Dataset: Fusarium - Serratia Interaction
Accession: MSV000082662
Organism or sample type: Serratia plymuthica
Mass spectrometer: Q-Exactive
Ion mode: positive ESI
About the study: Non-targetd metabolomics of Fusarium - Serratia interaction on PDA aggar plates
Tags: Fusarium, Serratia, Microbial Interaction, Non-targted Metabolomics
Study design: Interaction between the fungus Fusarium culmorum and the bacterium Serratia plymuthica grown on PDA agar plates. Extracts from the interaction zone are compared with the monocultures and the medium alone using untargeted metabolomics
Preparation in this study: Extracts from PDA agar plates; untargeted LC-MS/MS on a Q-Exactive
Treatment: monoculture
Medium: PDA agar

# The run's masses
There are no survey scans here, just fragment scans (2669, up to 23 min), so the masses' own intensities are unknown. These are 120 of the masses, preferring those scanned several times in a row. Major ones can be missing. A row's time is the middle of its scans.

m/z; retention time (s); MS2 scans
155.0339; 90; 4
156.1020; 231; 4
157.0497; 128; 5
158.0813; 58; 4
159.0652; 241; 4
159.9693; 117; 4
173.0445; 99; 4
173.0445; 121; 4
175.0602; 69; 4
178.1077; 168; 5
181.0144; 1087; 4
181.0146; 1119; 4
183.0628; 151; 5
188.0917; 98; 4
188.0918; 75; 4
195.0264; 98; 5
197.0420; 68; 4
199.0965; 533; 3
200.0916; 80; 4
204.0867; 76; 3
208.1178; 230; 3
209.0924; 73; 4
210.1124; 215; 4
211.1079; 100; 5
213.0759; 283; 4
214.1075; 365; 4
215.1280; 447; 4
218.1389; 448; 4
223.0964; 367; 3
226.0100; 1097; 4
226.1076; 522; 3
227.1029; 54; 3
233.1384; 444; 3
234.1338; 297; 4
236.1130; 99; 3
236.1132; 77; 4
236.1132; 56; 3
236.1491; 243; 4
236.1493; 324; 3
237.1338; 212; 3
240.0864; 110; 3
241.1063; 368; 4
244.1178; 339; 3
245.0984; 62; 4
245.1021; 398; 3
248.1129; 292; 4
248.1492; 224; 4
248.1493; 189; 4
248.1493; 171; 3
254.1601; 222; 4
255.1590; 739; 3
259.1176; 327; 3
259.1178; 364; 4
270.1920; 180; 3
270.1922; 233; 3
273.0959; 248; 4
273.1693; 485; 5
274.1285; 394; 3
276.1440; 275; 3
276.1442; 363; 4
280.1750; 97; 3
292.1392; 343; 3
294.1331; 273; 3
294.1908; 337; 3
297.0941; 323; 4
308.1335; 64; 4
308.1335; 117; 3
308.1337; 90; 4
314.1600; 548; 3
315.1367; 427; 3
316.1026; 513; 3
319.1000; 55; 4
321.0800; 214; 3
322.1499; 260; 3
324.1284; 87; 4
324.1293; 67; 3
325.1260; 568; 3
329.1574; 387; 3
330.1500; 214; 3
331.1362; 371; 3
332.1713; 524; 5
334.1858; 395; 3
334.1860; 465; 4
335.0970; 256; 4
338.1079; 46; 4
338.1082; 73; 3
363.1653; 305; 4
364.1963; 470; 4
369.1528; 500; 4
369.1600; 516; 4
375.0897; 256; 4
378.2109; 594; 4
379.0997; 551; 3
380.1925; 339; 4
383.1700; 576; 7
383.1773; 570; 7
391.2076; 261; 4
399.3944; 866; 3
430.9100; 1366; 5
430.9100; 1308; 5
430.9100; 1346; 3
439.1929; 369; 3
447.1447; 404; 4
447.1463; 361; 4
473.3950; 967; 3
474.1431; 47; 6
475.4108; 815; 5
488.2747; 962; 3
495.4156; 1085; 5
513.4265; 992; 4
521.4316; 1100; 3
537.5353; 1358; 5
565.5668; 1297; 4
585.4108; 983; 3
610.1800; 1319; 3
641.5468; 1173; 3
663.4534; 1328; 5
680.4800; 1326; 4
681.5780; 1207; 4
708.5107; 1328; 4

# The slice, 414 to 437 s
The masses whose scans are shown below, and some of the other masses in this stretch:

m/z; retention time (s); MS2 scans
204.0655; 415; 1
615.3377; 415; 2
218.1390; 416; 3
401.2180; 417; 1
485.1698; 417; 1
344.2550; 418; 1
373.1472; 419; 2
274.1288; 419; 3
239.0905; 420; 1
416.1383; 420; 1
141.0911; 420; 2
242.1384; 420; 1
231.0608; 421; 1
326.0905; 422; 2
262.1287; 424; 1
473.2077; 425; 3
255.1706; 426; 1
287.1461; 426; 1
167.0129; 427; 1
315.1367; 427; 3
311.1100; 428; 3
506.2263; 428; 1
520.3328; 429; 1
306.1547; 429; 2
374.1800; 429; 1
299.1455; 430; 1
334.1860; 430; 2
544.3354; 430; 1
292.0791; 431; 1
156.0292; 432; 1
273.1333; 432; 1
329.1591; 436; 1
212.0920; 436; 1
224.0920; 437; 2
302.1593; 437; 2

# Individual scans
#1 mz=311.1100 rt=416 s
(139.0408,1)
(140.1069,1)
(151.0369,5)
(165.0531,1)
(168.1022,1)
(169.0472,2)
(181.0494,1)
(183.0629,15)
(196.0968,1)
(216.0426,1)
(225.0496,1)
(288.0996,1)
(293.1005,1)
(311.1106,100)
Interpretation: Ion C13H20NaO7+, likely [M+Na]+ of C13H20O7; structure open.
Chance of each structure for C13H20O7 [M+Na]+:
  O=C(O)CCCCCC(=O)OC(=O)CCCCC(=O)O (in silico) 10%
  not listed 90%

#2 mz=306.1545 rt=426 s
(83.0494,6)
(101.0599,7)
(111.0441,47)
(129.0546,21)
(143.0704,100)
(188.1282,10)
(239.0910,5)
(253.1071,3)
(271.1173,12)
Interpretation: Ion formula C13H24NO7+; adduct and structure open.

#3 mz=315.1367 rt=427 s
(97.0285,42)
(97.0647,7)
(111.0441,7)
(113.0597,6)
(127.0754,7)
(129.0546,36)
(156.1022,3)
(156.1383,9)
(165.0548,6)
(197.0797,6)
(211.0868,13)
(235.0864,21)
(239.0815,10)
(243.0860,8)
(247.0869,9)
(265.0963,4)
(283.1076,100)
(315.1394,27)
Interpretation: Low-mass fragments fit 156.1383 C9H18NO+, 127.0754 C7H11O2+, 113.0597 C6H9O2+, 111.0441 C6H7O2+, 97.0285 C5H5O2+. No confident formula. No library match.

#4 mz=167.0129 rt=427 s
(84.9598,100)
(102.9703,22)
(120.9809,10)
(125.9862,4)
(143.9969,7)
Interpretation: Reads as inorganic or metal-containing ion.

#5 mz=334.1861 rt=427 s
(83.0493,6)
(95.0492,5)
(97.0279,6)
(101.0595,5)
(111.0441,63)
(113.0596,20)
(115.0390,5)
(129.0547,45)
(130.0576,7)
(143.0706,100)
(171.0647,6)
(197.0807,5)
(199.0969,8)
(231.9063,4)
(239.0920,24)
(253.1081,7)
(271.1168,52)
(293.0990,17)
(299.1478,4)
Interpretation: Ion C15H28NO7+, likely [M+NH4]+ of C15H24O7; structure open.

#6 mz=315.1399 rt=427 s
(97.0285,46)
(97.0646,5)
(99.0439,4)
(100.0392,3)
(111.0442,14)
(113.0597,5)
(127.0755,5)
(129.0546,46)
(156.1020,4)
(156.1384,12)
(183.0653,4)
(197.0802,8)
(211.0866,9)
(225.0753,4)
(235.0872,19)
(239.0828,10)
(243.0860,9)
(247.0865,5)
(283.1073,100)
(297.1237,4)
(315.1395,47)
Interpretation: Low-mass fragments fit 127.0755 C7H11O2+, 111.0442 C6H7O2+, 97.0285 C5H5O2+. No confident formula. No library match.

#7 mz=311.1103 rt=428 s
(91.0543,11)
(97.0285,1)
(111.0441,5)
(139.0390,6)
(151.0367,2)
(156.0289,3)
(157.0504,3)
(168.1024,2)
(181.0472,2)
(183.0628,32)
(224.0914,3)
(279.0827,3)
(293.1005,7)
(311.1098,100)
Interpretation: Ion C13H20NaO7+, likely [M+Na]+ of C13H20O7; structure open. This ion alone may not settle the call.

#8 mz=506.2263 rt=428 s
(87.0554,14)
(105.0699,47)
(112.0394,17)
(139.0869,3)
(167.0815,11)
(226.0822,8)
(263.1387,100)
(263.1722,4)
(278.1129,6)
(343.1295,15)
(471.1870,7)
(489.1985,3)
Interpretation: Ion C23H32N5O8+, likely [M+H]+ of C23H31N5O8; structure open.
Chance of each structure for C23H31N5O8 [M+H]+:
  CC(=O)NC(CO)C(=O)NC(CC(N)=O)C(=O)N1CCCC1C(=O)NC(Cc1ccccc1)C(=O)O (in silico) 16%
  not listed 84%

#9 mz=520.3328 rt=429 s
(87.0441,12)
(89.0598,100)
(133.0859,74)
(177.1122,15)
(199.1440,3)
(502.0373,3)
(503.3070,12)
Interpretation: [M+NH4]+, C22H46O12, O(CCOCCOCCO)CCOCCOCCOCCOCCOCCOCCOCCO, undecaethylene glycol [level 2]. Class: Organooxygen compounds.

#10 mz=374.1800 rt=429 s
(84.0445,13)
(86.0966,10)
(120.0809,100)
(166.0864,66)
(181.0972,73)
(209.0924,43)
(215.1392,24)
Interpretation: Low-mass fragments fit 120.0809 C8H10N+, 86.0966 C5H12N+, 84.0445 C4H6NO+. Possible markers: 120.0809 (phenylalanine immonium). No confident formula. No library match.

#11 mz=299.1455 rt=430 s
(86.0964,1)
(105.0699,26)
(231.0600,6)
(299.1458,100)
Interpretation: Low-mass fragments fit 105.0699 C8H9+. Formula candidates: C10H23N2O8+ 0.25. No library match.

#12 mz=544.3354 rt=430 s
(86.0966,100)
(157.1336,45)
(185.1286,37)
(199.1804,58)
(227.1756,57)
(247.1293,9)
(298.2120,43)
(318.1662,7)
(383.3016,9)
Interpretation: Ion C25H46N5O8+, likely [M+H]+ of C25H45N5O8; structure open.
Chance of each structure for C25H45N5O8 [M+H]+:
  CCC(CC)NC(=O)NC(C(=O)NC(C)C(=O)NC(CC(=O)O)C(=O)NC(CC(C)C)C(=O)O)C(C)(C)C 9%
  CCC(C)C(N)C(=O)NC(C)C(=O)NC(C(=O)NC(CC(C)C)C(=O)NC(CC(=O)O)C(=O)O)C(C)CC (in silico) 7%
  CCC(C)C(N)C(=O)NC(C)C(=O)NC(C(=O)NC(C(=O)NC(CC(=O)O)C(=O)O)C(C)CC)C(C)CC (in silico) 5%
  not listed 79%

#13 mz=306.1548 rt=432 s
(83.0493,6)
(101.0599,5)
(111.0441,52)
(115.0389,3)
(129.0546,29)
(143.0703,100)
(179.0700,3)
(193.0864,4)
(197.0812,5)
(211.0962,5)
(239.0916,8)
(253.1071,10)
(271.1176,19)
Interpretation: Ion C13H24NO7+, likely [M+NH4]+ of C13H20O7; structure open.

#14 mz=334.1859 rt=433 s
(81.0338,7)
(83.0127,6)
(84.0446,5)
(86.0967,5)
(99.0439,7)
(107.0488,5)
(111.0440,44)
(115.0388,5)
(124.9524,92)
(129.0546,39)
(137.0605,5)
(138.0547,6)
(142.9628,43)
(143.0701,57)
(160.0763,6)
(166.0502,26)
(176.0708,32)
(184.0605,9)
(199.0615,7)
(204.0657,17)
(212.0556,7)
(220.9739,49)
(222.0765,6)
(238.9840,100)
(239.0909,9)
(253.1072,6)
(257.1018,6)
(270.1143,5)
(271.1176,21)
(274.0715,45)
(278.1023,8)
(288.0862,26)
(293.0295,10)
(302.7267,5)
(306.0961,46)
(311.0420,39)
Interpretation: Reads as calcium adduct ion (CaC10H31N4O4Na+).

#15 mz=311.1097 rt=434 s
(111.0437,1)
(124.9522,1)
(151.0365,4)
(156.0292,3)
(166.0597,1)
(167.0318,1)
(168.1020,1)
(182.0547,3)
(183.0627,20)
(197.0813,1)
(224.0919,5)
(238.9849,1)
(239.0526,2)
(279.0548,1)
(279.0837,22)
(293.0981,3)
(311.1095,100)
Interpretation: Precursor loses H2O to 293.0981, CH4O to 279.0837. Tentative composition C13H20NaO7+. May be an in-source fragment.

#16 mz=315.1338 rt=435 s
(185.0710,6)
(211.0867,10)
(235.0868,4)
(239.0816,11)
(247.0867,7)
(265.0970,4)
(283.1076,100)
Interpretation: Ion C17H19N2O4+, likely [M+H]+ of C17H18N2O4; structure open.
Chance of each structure for C17H18N2O4 [M+H]+:
  COC(CC(=O)c1nccc2c1[nH]c1ccccc12)C(O)CO (in silico) 18%
  not listed 82%

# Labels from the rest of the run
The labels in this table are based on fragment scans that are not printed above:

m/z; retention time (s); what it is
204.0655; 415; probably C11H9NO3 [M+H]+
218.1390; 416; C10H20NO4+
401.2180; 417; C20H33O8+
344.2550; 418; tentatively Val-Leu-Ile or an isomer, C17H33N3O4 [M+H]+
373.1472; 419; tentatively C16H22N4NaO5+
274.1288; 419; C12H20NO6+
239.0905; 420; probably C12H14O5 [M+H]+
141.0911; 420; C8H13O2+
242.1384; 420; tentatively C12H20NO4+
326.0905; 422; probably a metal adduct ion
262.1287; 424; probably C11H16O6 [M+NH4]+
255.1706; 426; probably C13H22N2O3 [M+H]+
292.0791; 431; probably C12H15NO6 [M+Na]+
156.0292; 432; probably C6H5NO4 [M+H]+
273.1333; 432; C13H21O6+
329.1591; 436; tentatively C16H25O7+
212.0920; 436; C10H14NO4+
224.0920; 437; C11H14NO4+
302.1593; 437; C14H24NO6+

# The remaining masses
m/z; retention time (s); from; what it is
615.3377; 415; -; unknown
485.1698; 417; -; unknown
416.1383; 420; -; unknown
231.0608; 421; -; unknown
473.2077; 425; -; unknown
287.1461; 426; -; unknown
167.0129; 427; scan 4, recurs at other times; probably an inorganic or metal-containing ion (perhaps background, or a peak's tail)
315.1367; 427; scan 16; probably C17H18N2O4 [M+H]+
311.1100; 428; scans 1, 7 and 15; probably C13H20O7 [M+Na]+
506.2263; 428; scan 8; probably C23H31N5O8 [M+H]+
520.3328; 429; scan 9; putatively undecaethylene glycol, C22H46O12 [M+NH4]+, usually a lab contaminant
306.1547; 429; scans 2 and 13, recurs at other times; probably C13H20O7 [M+NH4]+ (perhaps background, or a peak's tail)
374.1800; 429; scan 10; unknown
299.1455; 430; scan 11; unknown
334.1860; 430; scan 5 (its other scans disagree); probably C15H24O7 [M+NH4]+
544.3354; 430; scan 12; probably C25H45N5O8 [M+H]+